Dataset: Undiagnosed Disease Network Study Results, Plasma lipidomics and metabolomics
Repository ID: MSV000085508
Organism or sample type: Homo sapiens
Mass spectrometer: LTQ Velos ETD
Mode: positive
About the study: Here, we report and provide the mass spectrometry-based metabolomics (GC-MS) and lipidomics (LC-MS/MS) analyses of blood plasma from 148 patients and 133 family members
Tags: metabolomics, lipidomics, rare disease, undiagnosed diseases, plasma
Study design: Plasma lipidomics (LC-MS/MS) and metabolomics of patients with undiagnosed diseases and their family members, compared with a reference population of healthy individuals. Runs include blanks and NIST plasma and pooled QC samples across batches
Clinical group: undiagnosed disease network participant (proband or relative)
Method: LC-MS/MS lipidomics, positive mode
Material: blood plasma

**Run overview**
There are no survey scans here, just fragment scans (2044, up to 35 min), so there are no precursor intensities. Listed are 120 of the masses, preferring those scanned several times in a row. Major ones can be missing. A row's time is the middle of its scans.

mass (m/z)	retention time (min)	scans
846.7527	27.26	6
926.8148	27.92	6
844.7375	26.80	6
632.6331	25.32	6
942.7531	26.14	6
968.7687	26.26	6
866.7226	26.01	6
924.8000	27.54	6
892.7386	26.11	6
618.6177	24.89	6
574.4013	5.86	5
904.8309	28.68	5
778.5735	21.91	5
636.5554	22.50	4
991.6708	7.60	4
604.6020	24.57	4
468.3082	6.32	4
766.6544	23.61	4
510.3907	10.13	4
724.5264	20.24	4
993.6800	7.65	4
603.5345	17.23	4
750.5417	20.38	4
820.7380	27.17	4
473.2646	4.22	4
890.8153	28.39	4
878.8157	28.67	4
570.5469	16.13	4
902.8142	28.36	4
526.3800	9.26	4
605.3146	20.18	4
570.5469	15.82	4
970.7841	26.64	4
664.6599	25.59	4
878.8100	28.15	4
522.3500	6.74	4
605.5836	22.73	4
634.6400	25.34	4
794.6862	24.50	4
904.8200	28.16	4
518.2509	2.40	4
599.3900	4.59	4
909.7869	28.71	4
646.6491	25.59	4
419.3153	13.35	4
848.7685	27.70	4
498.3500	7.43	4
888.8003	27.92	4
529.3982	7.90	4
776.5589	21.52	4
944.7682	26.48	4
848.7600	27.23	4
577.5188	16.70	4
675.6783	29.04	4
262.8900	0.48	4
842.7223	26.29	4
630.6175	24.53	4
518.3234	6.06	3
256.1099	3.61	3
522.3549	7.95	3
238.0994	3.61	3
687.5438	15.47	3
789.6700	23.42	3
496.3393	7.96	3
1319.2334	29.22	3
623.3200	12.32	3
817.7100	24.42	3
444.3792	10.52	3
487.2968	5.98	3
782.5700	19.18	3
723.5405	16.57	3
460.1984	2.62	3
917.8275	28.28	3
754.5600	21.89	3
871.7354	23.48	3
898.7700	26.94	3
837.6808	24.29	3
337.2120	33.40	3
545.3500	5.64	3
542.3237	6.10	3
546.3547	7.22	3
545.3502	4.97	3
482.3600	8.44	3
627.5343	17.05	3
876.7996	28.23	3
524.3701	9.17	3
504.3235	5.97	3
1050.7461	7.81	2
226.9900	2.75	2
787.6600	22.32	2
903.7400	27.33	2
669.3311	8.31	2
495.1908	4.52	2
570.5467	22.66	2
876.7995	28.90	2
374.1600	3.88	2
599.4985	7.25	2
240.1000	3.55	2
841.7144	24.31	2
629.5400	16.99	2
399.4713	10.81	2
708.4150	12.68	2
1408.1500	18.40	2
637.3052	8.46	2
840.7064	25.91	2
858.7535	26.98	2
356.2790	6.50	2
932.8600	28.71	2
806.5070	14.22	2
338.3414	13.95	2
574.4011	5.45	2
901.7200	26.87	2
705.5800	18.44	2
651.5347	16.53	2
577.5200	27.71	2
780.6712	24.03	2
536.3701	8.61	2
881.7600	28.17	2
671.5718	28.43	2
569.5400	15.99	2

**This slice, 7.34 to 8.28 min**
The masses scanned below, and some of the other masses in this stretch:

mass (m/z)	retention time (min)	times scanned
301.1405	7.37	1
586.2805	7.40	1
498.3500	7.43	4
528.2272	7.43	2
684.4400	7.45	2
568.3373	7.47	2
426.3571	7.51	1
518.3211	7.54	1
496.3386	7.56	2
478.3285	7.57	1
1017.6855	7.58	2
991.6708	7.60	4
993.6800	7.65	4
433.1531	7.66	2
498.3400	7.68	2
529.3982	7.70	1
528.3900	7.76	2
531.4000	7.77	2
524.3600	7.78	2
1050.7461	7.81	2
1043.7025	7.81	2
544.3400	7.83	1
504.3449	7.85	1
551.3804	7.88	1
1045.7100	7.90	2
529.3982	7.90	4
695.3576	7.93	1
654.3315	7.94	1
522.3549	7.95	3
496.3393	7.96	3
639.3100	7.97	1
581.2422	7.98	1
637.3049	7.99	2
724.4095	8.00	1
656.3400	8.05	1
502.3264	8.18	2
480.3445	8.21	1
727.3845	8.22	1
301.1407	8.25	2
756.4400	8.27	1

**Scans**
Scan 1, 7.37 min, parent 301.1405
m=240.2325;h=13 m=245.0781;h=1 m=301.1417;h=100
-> The ion is C16H22NaO4+. Another ion of the same compound would help confirm this.

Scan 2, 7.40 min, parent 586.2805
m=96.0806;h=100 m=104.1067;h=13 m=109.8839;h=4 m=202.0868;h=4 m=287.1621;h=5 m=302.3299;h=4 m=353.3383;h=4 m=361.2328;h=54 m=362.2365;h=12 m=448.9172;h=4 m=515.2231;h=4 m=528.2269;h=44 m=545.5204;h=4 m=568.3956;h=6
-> By mass alone: 104.1067 C5H14NO+, 96.0806 C6H10N+. No confident formula. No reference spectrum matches.

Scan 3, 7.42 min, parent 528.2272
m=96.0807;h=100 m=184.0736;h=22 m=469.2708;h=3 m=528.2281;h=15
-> By mass alone: 96.0807 C6H10N+. No confident formula. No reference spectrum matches.

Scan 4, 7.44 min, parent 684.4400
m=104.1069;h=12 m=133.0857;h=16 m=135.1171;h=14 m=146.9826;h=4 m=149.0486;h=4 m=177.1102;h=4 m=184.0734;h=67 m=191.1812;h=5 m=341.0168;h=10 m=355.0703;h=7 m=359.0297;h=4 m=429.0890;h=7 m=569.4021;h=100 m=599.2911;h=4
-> By mass alone: 135.1171 C10H15+, 133.0857 C6H13O3+, 104.1069 C5H14NO+. Often a marker: 133.0857 (polyethylene glycol unit); isomers are possible. No confident formula. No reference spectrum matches.

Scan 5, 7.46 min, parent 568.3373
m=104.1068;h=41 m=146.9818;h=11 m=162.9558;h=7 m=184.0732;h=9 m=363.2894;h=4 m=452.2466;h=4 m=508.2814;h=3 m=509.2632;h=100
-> C28H52NNaO7P+; most likely C28H52NO7P as [M+Na]+. No structure assigned. Likely class: Glycerophospholipids.
Fragment ions: 104.1068 C5H14NO+ | 146.9818 C2H5NaO4P+ | 363.2894 C23H39O3+ | 509.2632 C25H43NaO7P+ (loss of C3H9N)

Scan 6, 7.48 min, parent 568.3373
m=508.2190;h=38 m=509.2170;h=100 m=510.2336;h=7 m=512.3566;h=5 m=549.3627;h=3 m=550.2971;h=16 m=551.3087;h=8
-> The ion is C28H52NNaO7P+. This scan alone may not settle the call. Some main peaks are unassigned, so the spectrum may be mixed.

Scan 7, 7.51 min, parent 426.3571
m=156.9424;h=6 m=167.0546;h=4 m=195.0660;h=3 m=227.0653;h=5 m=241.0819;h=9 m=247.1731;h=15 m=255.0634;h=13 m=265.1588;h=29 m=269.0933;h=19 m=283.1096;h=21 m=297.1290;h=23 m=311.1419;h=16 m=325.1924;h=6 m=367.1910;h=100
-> Best ion formula, uncertain: C25H48NO4+. This scan alone may not settle the call. Some main peaks are unassigned, so the spectrum may be mixed.

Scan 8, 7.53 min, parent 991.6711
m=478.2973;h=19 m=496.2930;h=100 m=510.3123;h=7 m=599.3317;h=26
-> The ion is C48H101N2O14P2+. This scan alone may not settle the call.
Fragment ions: 496.2930 C29H40N2O5+•

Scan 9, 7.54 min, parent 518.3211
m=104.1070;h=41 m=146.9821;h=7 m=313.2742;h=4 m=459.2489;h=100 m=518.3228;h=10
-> Likely the lipid LPC 16:0 (C24H50NO7P, [M+Na]+).
Fragment ions: 104.1070 C5H14NO+ | 146.9821 C2H5NaO4P+ | 313.2742 C19H37O3+ | 459.2489 C21H41NaO7P+ (loss of C3H9N) | 518.3228 precursor

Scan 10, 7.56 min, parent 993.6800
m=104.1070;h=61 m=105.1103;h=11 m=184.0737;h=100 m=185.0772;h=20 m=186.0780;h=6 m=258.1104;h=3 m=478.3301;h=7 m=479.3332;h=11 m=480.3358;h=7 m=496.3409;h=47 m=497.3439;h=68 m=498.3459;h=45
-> Best ion formula, uncertain: C48H101N2O14P2+. The selected precursor is its M+2 isotope peak.

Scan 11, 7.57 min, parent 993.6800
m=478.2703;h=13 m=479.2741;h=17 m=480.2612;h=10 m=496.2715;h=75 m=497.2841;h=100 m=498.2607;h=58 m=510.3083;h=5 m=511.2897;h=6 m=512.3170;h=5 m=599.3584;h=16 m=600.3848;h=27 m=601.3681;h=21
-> Best ion formula, uncertain: C48H101N2O14P2+. The selected precursor is its M+2 isotope peak.

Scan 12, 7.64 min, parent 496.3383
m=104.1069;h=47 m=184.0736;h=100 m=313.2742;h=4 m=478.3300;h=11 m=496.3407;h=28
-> Appears at about the same time as scan 9, and together they fit one molecule, C24H50NO7P, as [M+Na]+ there and [M+H]+ here. Fragments are those of a lysophosphatidylcholine. Mass fits LPC 16:0, C24H50NO7P, as [M+H]+.
Fragment ions: 104.1069 C5H14NO+ | 184.0736 C5H15NO4P+ | 478.3300 C24H49NO6P+ (loss of H2O) | 496.3407 precursor

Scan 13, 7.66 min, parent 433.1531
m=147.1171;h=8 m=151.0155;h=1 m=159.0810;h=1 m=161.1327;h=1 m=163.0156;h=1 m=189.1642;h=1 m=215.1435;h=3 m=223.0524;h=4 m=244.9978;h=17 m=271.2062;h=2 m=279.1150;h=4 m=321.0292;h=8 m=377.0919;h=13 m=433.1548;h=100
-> Losses from the precursor: C4H8 to 377.0919. By mass alone: 161.1327 C12H17+, 147.1171 C11H15+. Ranked ion formulas (unconfirmed): C19H31O7P2+, score 0.42; C24H27NaO4P+, score 0.16. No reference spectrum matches.

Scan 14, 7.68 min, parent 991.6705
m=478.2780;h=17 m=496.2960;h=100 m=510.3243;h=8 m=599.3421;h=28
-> Elutes with scan 9, and together they fit one molecule, C24H50NO7P, as [M+Na]+ there and [2M+H]+ here. So this ion is probably C48H101N2O14P2+.
Fragment ions: 496.2960 C23H48NO6P2+ | 599.3421 C23H57N2O11P2+

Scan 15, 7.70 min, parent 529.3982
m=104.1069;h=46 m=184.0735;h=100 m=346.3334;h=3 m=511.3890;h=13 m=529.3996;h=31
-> Losses from the precursor: H2O to 511.3890. Ranked ion formulas (unconfirmed): C32H53N2O4+, score 0.70; C25H58N2O7P+, score 0.12. If right, neutral C32H52N2O4, [M+H]+. Assuming C32H53N2O4+: assigned ions: 511.3890 C32H51N2O3+, 104.1069 C5H14NO+. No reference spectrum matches.

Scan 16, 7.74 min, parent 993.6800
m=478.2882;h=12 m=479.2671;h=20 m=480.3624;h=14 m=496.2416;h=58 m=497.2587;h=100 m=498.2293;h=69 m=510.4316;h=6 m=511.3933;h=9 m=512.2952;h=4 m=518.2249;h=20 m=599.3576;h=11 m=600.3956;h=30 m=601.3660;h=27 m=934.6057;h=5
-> Best ion formula, uncertain: C48H101N2O14P2+. The selected precursor is its M+2 isotope peak.

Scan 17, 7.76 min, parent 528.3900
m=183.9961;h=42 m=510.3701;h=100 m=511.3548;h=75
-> Best ion formula, uncertain: C29H54NO7+. This scan alone may not settle the call. Some main peaks are unassigned, so the spectrum may be mixed.

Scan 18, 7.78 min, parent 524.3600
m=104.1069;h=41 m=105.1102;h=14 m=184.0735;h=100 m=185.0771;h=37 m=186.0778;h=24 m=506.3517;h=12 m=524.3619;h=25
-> Best ion formula, uncertain: C26H53NO7P+. The selected precursor is its M+2 isotope peak.

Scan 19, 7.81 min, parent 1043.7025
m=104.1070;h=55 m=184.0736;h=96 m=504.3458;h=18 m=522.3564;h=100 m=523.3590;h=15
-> The ion is C52H105N2O14P2+. Likely class: Glycerophospholipids.
Fragment ions: 104.1070 C5H14NO+ | 184.0736 C5H15NO4P+ | 504.3458 C26H51NO6P+

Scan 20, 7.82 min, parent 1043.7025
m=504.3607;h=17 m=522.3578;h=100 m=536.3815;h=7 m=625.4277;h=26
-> The ion is C52H105N2O14P2+. Another ion of the same compound would help confirm this. Some main peaks are unassigned, so the spectrum may be mixed.

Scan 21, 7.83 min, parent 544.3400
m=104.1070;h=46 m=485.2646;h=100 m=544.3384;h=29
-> Best ion formula, uncertain: C28H51NO7P+.

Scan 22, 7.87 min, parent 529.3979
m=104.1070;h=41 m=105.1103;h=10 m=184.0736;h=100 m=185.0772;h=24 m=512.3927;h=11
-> By mass alone: 104.1070 C5H14NO+. Often a marker: 104.1070 (choline); isomers are possible. Ranked ion formulas (unconfirmed): C25H58N2O7P+, score 0.14. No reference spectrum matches.

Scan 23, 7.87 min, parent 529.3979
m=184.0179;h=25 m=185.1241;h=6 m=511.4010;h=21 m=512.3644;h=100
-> Best ion formula, uncertain: C32H53N2O4+. This scan alone may not settle the call.

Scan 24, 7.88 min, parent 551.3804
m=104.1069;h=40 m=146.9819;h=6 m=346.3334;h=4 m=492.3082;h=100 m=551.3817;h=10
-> Losses from the precursor: C3H9N to 492.3082. By mass alone: 104.1069 C5H14NO+. Often a marker: 104.1069 (choline); isomers are possible. No confident formula. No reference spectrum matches.

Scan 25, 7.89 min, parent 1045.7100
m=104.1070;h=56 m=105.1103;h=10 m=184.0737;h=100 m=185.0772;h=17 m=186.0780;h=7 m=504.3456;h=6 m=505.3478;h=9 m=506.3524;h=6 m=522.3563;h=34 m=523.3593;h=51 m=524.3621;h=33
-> The ion is C52H105N2O14P2+. The selected precursor is its M+2 isotope peak.

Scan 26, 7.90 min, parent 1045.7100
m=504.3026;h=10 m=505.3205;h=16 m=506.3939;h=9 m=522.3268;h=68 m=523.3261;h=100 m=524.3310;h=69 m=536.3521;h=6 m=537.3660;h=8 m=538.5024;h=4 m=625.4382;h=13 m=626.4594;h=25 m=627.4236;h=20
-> The ion is C52H105N2O14P2+. The selected precursor is its M+2 isotope peak.

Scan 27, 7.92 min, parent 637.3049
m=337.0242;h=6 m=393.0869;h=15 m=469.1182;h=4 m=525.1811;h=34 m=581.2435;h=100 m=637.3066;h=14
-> Best ion formula, uncertain: C33H51O8P2+. Another ion of the same compound would help confirm this.
Fragment ions: 337.0242 C11H15O8P2+ | 393.0869 C15H23O8P2+ | 525.1811 C25H35O8P2+ | 581.2435 C29H43O8P2+ (loss of C4H8) | 637.3066 precursor

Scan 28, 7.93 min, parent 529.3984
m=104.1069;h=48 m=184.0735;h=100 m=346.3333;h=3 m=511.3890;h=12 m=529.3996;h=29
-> Losses from the precursor: H2O to 511.3890. By mass alone: 104.1069 C5H14NO+. Often a marker: 104.1069 (choline); isomers are possible. No confident formula. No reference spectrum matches.

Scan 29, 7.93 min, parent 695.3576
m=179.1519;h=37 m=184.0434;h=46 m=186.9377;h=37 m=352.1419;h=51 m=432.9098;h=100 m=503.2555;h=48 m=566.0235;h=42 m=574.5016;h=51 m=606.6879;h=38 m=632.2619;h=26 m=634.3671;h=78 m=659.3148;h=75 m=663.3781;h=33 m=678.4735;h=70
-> Best ion formula, uncertain: C35H57N2O8P2+. Another ion of the same compound would help confirm this. Some main peaks are unassigned, so the spectrum may be mixed.

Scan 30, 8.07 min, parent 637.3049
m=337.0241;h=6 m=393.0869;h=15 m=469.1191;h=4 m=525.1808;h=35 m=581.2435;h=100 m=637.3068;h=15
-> Best ion formula, uncertain: C33H51O8P2+. Another ion of the same compound would help confirm this.
Fragment ions: 337.0241 C11H15O8P2+ | 393.0869 C15H23O8P2+ | 525.1808 C25H35O8P2+ | 581.2435 C29H43O8P2+ (loss of C4H8) | 637.3068 precursor

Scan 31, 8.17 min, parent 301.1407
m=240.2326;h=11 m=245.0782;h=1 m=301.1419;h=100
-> The ion is C16H22NaO4+. Another ion of the same compound would help confirm this.

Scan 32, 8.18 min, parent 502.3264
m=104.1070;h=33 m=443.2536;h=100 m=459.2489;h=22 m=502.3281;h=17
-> Likely the lipid LPC O-16:1 (C24H50NO6P, [M+Na]+).
Fragment ions: 104.1070 C5H14NO+ | 443.2536 C21H41NaO6P+ (loss of C3H9N) | 502.3281 precursor

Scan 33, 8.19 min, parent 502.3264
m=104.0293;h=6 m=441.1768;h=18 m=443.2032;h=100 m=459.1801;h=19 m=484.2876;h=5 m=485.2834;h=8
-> The ion is C24H50NNaO6P+. This scan alone may not settle the call. Some main peaks are unassigned, so the spectrum may be mixed.

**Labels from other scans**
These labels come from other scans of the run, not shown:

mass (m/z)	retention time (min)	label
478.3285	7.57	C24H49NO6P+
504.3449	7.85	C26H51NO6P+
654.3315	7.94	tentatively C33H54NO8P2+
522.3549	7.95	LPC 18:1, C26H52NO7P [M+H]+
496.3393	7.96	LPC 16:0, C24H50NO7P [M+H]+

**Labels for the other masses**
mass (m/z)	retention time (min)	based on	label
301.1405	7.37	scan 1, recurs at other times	probably C16H22NaO4+ (perhaps background, or a peak's tail)
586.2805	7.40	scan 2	no label
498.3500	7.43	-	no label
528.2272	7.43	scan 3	no label
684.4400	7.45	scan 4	no label
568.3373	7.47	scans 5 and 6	probably C28H52NO7P [M+Na]+
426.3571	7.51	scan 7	tentatively C25H48NO4+ (the spectrum may be mixed)
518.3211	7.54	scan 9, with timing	probably [M+Na]+ of the molecule that gives 496.3386 (LPC 16:0)
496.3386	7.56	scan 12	LPC 16:0, C24H50NO7P [M+H]+
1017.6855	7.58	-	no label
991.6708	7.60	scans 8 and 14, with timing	probably [2M+H]+ of the molecule that gives 496.3386 (LPC 16:0)
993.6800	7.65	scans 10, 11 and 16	perhaps an isotope peak of C48H101N2O14P2+
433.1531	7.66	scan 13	no label
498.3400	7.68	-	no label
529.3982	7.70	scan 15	no label
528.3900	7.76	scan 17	tentatively C29H54NO7+ (the spectrum may be mixed)
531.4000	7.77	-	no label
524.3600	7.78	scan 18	perhaps an isotope peak of C26H53NO7P+
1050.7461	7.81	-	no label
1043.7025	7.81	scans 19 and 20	C52H105N2O14P2+
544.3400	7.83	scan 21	tentatively C28H51NO7P+
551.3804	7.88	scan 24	no label
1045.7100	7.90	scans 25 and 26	perhaps an isotope peak of C52H105N2O14P2+
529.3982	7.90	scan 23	tentatively C32H53N2O4+
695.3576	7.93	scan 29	tentatively C35H57N2O8P2+ (the spectrum may be mixed)
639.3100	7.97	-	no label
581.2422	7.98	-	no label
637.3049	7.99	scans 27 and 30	tentatively C33H51O8P2+
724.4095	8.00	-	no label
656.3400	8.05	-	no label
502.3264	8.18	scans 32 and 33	likely LPC O-16:1, C24H50NO6P [M+Na]+
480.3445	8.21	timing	probably [M+H]+ of the molecule that gives 502.3264 (likely LPC O-16:1)
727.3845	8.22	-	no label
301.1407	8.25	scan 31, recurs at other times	probably C16H22NaO4+ (perhaps background, or a peak's tail)
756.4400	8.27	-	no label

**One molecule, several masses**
- At 7.56 min, 3 masses probably come from one molecule, LPC 16:0 (C24H50NO7P): 496.3386 [M+H]+, 518.3211 [M+Na]+ and 991.6708 [2M+H]+.
- At 8.18 min, 2 masses probably come from one molecule, likely LPC O-16:1 (C24H50NO6P): 502.3264 [M+Na]+ and 480.3445 [M+H]+.